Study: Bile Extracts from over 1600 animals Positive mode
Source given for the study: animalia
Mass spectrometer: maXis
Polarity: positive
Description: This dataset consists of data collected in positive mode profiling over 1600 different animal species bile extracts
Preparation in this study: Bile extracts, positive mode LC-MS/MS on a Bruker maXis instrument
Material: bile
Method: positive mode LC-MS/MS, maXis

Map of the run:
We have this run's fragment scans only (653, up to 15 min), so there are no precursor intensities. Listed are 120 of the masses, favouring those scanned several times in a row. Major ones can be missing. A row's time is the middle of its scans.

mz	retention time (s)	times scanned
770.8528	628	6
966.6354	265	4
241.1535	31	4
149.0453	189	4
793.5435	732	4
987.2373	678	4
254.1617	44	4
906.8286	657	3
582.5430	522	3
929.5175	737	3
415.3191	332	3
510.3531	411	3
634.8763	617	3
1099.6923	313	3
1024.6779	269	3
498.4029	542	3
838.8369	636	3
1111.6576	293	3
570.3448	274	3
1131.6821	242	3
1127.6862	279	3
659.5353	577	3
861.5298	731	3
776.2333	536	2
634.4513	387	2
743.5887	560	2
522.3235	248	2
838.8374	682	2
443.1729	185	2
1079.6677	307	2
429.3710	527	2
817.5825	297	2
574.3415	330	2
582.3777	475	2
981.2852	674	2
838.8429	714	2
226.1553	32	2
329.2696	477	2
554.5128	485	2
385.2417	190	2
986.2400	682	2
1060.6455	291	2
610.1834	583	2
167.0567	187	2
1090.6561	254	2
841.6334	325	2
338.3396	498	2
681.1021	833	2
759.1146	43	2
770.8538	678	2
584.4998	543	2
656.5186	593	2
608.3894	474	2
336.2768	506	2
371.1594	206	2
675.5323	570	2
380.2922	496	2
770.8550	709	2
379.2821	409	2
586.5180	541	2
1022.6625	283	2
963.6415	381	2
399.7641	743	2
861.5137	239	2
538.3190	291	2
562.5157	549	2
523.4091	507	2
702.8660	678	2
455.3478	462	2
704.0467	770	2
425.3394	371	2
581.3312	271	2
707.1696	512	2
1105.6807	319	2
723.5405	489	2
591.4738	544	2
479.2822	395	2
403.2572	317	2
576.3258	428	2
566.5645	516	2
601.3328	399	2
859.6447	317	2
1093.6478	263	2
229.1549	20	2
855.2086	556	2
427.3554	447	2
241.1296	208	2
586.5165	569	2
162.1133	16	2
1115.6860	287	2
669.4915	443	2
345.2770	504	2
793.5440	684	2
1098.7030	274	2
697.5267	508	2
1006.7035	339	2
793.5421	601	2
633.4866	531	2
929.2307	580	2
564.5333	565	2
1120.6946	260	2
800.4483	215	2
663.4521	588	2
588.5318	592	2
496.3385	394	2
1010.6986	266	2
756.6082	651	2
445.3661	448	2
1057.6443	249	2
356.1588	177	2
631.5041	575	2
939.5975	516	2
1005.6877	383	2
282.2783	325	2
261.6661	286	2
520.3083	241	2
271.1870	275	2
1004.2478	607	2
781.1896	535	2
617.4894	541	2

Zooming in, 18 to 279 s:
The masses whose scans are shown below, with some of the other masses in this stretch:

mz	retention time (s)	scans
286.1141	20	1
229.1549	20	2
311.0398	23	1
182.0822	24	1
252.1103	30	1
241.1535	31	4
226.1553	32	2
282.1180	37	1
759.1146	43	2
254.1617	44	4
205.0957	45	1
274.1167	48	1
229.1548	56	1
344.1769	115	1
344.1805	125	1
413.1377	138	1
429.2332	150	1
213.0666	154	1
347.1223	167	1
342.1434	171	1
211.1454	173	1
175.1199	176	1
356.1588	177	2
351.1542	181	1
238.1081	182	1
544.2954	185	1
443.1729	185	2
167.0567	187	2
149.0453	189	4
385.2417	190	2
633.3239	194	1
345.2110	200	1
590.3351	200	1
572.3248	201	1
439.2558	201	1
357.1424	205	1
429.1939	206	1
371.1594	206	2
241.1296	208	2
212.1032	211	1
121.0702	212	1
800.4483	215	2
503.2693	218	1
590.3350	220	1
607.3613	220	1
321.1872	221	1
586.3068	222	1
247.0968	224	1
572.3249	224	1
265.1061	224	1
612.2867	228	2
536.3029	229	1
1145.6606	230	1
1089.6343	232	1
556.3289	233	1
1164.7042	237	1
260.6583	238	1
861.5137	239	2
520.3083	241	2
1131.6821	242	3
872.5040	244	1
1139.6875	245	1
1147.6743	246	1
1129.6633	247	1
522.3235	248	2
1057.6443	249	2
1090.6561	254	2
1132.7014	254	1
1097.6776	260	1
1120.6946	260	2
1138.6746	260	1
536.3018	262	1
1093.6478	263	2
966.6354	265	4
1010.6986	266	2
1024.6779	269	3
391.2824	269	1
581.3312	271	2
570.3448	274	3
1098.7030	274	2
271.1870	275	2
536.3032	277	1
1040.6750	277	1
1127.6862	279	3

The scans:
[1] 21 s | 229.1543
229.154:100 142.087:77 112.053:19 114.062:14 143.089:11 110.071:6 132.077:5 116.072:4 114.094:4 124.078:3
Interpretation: Composition C11H21N2O3+; not identified further.
Peaks:
  m/z 116.072 C5H10NO2+ (loss of C6H11NO)
  m/z 142.087 C7H12NO2+ (loss of C4H9NO)
  m/z 229.154 C11H21N2O3+ (precursor)

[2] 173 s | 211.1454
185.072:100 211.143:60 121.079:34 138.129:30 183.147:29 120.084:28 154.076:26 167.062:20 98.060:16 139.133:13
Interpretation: Composition C11H19N2O2+; not identified further. This scan alone may not settle the call. Much of the strong signal is not assigned to this ion.

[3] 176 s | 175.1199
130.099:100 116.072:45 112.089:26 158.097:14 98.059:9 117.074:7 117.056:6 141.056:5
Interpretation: Neutral losses: CH3NO to 130.099. Low-mass fragments fit 116.072 C5H10NO2+. Formula: undetermined. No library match.

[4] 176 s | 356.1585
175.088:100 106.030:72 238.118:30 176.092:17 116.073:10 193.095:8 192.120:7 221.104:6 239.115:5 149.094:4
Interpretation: C19H22N3O4+; most likely C19H21N3O4 as [M+H]+. No structure assigned.
Peaks:
  m/z 106.030 C6H4NO+
  m/z 175.088 C10H11N2O+ (loss of C9H11NO3)
  m/z 238.118 C11H16N3O3+ (loss of C8H6O)

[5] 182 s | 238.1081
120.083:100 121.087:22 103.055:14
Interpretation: N-lactoyl-phenylalanine, CC(O)C(=O)NC(Cc1ccccc1)C(=O)O; C12H15NO4, [M+H]+. No standard was run. Likely class: Carboxylic acids and derivatives.
Peaks:
  m/z 103.055 C8H7+ (loss of C4H9NO4)
  m/z 120.083 C8H10N+ phenylalanine immonium
Chance of each structure for C12H15NO4 [M+H]+:
  N-lactoyl-phenylalanine, CC(O)C(=O)NC(Cc1ccccc1)C(=O)O 0.92
  other 0.08

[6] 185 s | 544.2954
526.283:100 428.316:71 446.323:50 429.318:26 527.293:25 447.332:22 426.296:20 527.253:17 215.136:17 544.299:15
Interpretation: Neutral losses: H2O to 526.283, H3PO4 to 446.323. Formula: undetermined. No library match.

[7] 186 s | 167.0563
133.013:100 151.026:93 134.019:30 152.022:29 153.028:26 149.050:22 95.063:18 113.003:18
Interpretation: Best ion formula, uncertain: C5H11O6+. This scan alone may not settle the call. Much of the strong signal is not assigned to this ion.

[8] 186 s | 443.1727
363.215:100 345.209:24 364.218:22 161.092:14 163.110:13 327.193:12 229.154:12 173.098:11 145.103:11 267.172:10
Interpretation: Neutral losses: SO3 to 363.215. Formula candidates: C22H27N4O4S+, score 0.14. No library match.

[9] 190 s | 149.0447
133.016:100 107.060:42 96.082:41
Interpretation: Best ion formula, uncertain: C5H9O5+. Another ion of the same compound would help confirm this. Much of the strong signal is not assigned to this ion.

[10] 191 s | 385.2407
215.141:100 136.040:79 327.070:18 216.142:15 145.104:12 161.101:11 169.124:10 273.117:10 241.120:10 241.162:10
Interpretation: Low-mass fragments fit 169.124 C10H17O2+. Formula: undetermined. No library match.

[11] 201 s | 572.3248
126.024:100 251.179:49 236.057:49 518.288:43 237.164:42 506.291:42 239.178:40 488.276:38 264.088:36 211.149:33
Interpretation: Best ion formula, uncertain: C29H50NO8S+. Another ion of the same compound would help confirm this.
Peaks:
  m/z 211.149 C16H19+
  m/z 237.164 C18H21+
  m/z 239.178 C18H23+
  m/z 251.179 C19H23+
  m/z 506.291 C28H44NO5S+

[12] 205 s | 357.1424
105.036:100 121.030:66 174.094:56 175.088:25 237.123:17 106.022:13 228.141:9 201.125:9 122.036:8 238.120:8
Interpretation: Composition C19H21N2O5+; not identified further. This scan alone may not settle the call. Much of the strong signal is not assigned to this ion.

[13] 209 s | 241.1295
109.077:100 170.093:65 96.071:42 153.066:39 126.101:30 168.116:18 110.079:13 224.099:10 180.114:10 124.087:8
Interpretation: [M+H]+ of C10H16N4O3: Anserine, Cn1cncc1CC(NC(=O)CCN)C(=O)O, or an isomer much like it. Likely class: Peptidomimetics.
Peaks:
  m/z 109.077 C6H9N2+ (loss of C4H8N2O3)
  m/z 124.087 C6H10N3+ (loss of C4H7NO3)
  m/z 126.101 C6H12N3+ (loss of C4H5NO3)
  m/z 153.066 C7H9N2O2+ (loss of C3H8N2O)
  m/z 170.093 C7H12N3O2+ (loss of C3H5NO)
  m/z 180.114 C9H14N3O+ (loss of CH3NO2)
Chance of each structure for C10H16N4O3 [M+H]+:
  Anserine, Cn1cncc1CC(NC(=O)CCN)C(=O)O 0.47
  other 0.53

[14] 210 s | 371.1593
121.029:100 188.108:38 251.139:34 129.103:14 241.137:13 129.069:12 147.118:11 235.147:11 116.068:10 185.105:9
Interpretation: Best ion formula, uncertain: C20H23N2O5+.
Peaks:
  m/z 121.029 C7H5O2+
  m/z 129.069 C10H9+
  m/z 129.103 C6H13N2O+
  m/z 147.118 C11H15+
  m/z 188.108 C12H14NO+ (loss of C8H9NO4)
  m/z 235.147 C18H19+ (loss of C2H4N2O5)
  m/z 251.139 C13H19N2O3+ (loss of C7H4O2)

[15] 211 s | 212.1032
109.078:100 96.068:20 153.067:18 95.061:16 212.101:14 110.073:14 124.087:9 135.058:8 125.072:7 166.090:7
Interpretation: Composition C9H14N3O3+; not identified further. Much of the strong signal is not assigned to this ion.

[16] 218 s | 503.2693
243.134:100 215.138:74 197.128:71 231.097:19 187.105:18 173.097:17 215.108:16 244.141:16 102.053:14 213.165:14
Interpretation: Formula: undetermined. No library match.

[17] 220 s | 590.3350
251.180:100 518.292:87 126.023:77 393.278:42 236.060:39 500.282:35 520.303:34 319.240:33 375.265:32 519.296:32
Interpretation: Composition C29H52NO9S+; not identified further. Another ion of the same compound would help confirm this.
Peaks:
  m/z 126.023 C2H8NO3S+
  m/z 236.060 C8H14NO5S+
  m/z 251.180 C19H23+
  m/z 319.240 C24H31+
  m/z 375.265 C27H35O+
  m/z 518.292 C29H44NO5S+

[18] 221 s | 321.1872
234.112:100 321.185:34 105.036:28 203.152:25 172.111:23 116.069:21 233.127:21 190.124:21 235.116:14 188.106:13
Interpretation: Low-mass fragments fit 116.069 C5H10NO2+. Formula: undetermined. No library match.

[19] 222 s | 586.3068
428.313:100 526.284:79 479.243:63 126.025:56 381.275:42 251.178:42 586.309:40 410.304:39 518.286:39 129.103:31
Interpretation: Neutral losses: C2H4O2 to 526.284. Formula: undetermined. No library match.

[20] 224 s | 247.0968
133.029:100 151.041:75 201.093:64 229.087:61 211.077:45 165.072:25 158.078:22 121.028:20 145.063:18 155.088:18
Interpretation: Composition C14H15O4+; not identified further.
Peaks:
  m/z 121.028 C7H5O2+ (loss of C7H10O2)
  m/z 133.029 C8H5O2+ (loss of C6H10O2)
  m/z 145.063 C10H9O+ (loss of C4H6O3)
  m/z 201.093 C13H13O2+ (loss of CH2O2)
  m/z 211.077 C14H11O2+ (loss of 2 H2O)
  m/z 229.087 C14H13O3+ (loss of H2O)

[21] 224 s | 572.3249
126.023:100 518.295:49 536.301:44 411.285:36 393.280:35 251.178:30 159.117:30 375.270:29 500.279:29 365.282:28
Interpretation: Composition C29H50NO8S+; not identified further. Likely class: Steroids and steroid derivatives.
Peaks:
  m/z 126.023 C2H8NO3S+
  m/z 159.117 C12H15+
  m/z 251.178 C19H23+
  m/z 365.282 C26H37O+
  m/z 500.279 C29H42NO4S+
  m/z 518.295 C29H44NO5S+ (loss of 3 H2O)
  m/z 536.301 C29H46NO6S+ (loss of 2 H2O)

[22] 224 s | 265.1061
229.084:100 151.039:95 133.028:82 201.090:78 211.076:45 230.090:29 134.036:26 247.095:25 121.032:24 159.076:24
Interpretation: C14H17O5+; most likely C14H16O5 as [M+H]+. No structure assigned.
Peaks:
  m/z 133.028 C8H5O2+ (loss of C6H12O3)
  m/z 151.039 C8H7O3+ (loss of C6H10O2)
  m/z 201.090 C13H13O2+ (loss of CH2O2 + H2O)
  m/z 211.076 C14H11O2+ (loss of 3 H2O)
  m/z 229.084 C14H13O3+ (loss of 2 H2O)
  m/z 247.095 C14H15O4+ (loss of H2O)

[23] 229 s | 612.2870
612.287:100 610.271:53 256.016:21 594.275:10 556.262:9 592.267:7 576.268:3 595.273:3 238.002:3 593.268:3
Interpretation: Ion C33H40F2N3O6+; neutral C33H39F2N3O6, RDBE 15; structure open.
Peaks:
  m/z 576.268 C33H36F2N3O4+ (loss of 2 H2O)
  m/z 594.275 C33H38F2N3O5+ (loss of H2O)
  m/z 612.287 C33H40F2N3O6+ (precursor)

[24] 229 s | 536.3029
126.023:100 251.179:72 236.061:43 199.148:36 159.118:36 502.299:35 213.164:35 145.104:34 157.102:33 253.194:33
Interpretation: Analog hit: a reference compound | CC(CCC(O)C(C)C(=O)NCCS(=O)(=O)O)C1CCC2C3C(O)CC4CC(O)CCC4(C)C3CC(O)C12C | [M+H-2H2O]+ | delta -2.0157 | -H2. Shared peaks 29, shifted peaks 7. That gives C29H46NO6S+. The link is tentative.
Peaks:
  m/z 126.023 C2H8NO3S+
  m/z 145.104 C8H17S+
  m/z 157.102 C12H13+
  m/z 159.118 C12H15+
  m/z 199.148 C15H19+
  m/z 213.164 C16H21+
  m/z 236.061 C8H14NO5S+
  m/z 251.179 C19H23+
  m/z 253.194 C19H25+

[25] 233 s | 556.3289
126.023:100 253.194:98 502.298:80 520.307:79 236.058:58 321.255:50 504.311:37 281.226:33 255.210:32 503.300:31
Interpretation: Composition C29H50NO7S+; not identified further. Likely class: Steroids and steroid derivatives.
Peaks:
  m/z 126.023 C2H8NO3S+
  m/z 236.058 C8H14NO5S+
  m/z 253.194 C19H25+
  m/z 255.210 C19H27+
  m/z 281.226 C21H29+
  m/z 502.298 C29H44NO4S+ (loss of 3 H2O)
  m/z 520.307 C29H46NO5S+ (loss of 2 H2O)

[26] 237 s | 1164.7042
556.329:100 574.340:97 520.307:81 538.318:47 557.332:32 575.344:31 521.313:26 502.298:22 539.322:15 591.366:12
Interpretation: Composition C58H106N3O16S2+; not identified further. Another ion of the same compound would help confirm this. Much of the strong signal is not assigned to this ion.

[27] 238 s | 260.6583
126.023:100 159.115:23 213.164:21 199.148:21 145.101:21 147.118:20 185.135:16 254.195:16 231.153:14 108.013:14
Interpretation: Formula: undetermined. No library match.

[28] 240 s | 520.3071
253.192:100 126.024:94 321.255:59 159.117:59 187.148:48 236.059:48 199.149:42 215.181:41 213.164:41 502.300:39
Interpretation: Best ion formula, uncertain: C25H46NO10+. The call may need more than this one scan.
Peaks:
  m/z 159.117 C12H15+
  m/z 187.148 C14H19+
  m/z 199.149 C15H19+
  m/z 213.164 C16H21+
  m/z 215.181 C16H23+
  m/z 321.255 C24H33+
  m/z 502.300 C25H44NO9+ (loss of H2O)

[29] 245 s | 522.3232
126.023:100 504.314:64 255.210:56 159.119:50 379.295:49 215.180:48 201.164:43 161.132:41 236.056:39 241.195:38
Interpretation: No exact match. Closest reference: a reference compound, CC(CCC(O)C(C)C(=O)NCCS(=O)(=O)O)C1CCC2C3C(O)CC4CC(O)CCC4(C)C3CC(O)C12C ([M+H-2H2O]+ 538.3197), shifted by -15.9949 (-O). 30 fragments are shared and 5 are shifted. That gives C29H48NO5S+. The link is tentative.
Peaks:
  m/z 126.023 C2H8NO3S+
  m/z 159.119 C12H15+
  m/z 161.132 C12H17+
  m/z 201.164 C15H21+
  m/z 215.180 C16H23+
  m/z 236.056 C11H10NO5+
  m/z 241.195 C18H25+
  m/z 255.210 C19H27+
  m/z 504.314 C29H46NO4S+ (loss of H2O)

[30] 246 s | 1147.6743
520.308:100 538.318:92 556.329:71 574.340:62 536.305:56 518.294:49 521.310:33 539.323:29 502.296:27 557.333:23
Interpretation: Composition C58H103N2O16S2+; not identified further. Much of the strong signal is not assigned to this ion.

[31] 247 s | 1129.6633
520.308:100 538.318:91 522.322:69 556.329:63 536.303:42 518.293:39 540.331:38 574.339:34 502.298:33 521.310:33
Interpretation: Composition C58H101N2O15S2+; not identified further. Another ion of the same compound would help confirm this. Much of the strong signal is not assigned to this ion.

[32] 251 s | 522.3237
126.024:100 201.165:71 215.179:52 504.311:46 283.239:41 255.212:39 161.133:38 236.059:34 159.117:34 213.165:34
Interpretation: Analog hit: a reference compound | CC(CCC(O)C(C)C(=O)O)C1CCC2C3C(O)CC4CC(O)CCC4(C)C3CCC12C | [M+H-2H2O]+ | delta +107.0041 | +C2H5NO2S. 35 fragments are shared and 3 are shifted. Ion formula C29H48NO5S+. Reads as taurine added as an amide. The scaffold is a hypothesis.
Peaks:
  m/z 159.117 C12H15+
  m/z 161.133 C12H17+
  m/z 201.165 C15H21+
  m/z 213.165 C16H21+
  m/z 215.179 C16H23+
  m/z 283.239 C21H31+
  m/z 504.311 C29H46NO4S+ (loss of H2O)

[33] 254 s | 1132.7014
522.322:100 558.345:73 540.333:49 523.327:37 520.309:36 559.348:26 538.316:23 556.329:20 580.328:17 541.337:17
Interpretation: Best ion formula, uncertain: C58H106N3O14S2+. Another ion of the same compound would help confirm this. Much of the strong signal is not assigned to this ion.

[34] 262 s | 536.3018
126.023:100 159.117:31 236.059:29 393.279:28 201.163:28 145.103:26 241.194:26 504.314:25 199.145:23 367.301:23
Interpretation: Best ion formula, uncertain: C29H46NO6S+. Another ion of the same compound would help confirm this.
Peaks:
  m/z 126.023 C2H8NO3S+
  m/z 145.103 C8H17S+
  m/z 159.117 C12H15+
  m/z 201.163 C15H21+
  m/z 236.059 C8H14NO5S+
  m/z 241.194 C18H25+

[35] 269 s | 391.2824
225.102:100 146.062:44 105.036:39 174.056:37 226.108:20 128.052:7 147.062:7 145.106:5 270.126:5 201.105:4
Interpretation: Best ion formula, uncertain: C24H39O4+. This scan alone may not settle the call. Much of the strong signal is not assigned to this ion.

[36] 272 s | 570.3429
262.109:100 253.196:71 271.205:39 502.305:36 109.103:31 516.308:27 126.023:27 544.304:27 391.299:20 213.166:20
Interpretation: Composition C30H52NO7S+; not identified further. Likely class: Steroids and steroid derivatives. This scan alone may not settle the call.
Peaks:
  m/z 109.103 C8H13+
  m/z 126.023 C2H8NO3S+
  m/z 271.205 C19H27O+
  m/z 391.299 C28H39O+

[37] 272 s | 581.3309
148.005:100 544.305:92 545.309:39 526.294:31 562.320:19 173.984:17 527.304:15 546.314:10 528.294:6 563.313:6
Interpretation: Best ion formula, uncertain: C29H51NNaO7S+. What was isolated is the M+1 isotope of that ion.

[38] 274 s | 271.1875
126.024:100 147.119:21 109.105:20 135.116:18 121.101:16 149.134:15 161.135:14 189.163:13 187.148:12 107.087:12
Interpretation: Low-mass fragments fit 149.134 C11H17+, 107.087 C8H11+. Formula: undetermined. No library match.

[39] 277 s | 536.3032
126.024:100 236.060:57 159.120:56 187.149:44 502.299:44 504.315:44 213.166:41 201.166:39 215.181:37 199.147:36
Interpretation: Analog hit: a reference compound | CC(CCC(O)C(C)C(=O)NCCS(=O)(=O)O)C1CCC2C3C(O)CC4CC(O)CCC4(C)C3CC(O)C12C | [M+H-2H2O]+ | delta -2.0157 | -H2. (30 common, 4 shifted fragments) That gives C29H46NO6S+. Treat the relationship as a lead only.
Peaks:
  m/z 126.024 C2H8NO3S+
  m/z 159.120 C9H19S+
  m/z 187.149 C14H19+
  m/z 199.147 C15H19+
  m/z 236.060 C8H14NO5S+

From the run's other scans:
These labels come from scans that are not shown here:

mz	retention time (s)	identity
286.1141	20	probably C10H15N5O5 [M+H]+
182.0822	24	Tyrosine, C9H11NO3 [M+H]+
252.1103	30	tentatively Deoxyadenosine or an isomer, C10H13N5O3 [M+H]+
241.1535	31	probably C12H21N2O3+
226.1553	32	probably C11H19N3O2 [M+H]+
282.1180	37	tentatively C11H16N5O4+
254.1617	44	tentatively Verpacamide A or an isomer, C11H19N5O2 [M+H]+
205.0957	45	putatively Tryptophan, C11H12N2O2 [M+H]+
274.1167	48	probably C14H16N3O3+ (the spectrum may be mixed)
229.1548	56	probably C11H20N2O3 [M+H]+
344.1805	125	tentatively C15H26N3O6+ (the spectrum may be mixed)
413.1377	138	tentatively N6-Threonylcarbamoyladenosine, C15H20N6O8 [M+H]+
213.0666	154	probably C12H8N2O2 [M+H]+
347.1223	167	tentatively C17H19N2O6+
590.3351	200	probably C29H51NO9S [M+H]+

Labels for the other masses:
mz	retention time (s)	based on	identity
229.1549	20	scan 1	C11H21N2O3+
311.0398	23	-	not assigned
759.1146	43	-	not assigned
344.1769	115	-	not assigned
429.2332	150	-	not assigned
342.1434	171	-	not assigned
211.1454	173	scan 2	probably C11H19N2O2+ (the spectrum may be mixed)
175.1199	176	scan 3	not assigned
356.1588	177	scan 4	probably C19H21N3O4 [M+H]+
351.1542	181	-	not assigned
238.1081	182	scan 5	N-lactoyl-phenylalanine, C12H15NO4 [M+H]+
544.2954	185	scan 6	not assigned
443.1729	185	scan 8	not assigned
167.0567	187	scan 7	tentatively C5H11O6+ (the spectrum may be mixed)
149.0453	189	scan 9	tentatively C5H9O5+ (the spectrum may be mixed)
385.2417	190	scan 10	not assigned
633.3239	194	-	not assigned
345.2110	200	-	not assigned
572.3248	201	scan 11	tentatively C29H50NO8S+
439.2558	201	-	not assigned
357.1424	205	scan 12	probably C19H21N2O5+ (the spectrum may be mixed)
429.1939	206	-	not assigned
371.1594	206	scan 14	tentatively C20H23N2O5+
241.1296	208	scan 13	Anserine or an isomer, C10H16N4O3 [M+H]+
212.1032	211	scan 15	probably C9H14N3O3+ (the spectrum may be mixed)
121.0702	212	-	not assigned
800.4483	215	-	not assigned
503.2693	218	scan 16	not assigned
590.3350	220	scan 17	probably C29H52NO9S+
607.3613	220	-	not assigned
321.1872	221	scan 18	not assigned
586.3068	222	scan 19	not assigned
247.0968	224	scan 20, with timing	probably [M+H-H2O]+ of the molecule that gives 265.1061 (C14H16O5)
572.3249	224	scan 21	C29H50NO8S+
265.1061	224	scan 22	probably C14H16O5 [M+H]+
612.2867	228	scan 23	C33H40F2N3O6+
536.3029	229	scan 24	C29H46NO6S+
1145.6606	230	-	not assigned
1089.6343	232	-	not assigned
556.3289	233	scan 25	C29H50NO7S+
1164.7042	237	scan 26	probably C58H106N3O16S2+ (the spectrum may be mixed)
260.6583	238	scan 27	not assigned
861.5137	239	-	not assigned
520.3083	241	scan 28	tentatively C25H46NO10+
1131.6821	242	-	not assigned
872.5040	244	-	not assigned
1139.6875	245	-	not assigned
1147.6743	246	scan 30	probably C58H103N2O16S2+ (the spectrum may be mixed)
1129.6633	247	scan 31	probably C58H101N2O15S2+ (the spectrum may be mixed)
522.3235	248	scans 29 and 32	C29H48NO5S+
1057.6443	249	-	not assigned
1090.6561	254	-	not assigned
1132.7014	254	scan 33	tentatively C58H106N3O14S2+ (the spectrum may be mixed)
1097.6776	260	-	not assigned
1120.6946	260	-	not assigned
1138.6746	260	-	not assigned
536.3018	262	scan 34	tentatively C29H46NO6S+
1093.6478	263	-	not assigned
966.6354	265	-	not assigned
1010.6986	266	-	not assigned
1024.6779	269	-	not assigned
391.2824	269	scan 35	tentatively C24H39O4+ (the spectrum may be mixed)
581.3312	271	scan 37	perhaps an isotope peak of C29H51NNaO7S+
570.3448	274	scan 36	probably C30H52NO7S+
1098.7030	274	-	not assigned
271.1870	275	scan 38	not assigned
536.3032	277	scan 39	C29H46NO6S+
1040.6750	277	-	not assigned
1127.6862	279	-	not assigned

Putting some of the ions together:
- At 224 s, 2 masses probably come from one molecule, C14H16O5: 265.1061 [M+H]+ and 247.0968 [M+H-H2O]+.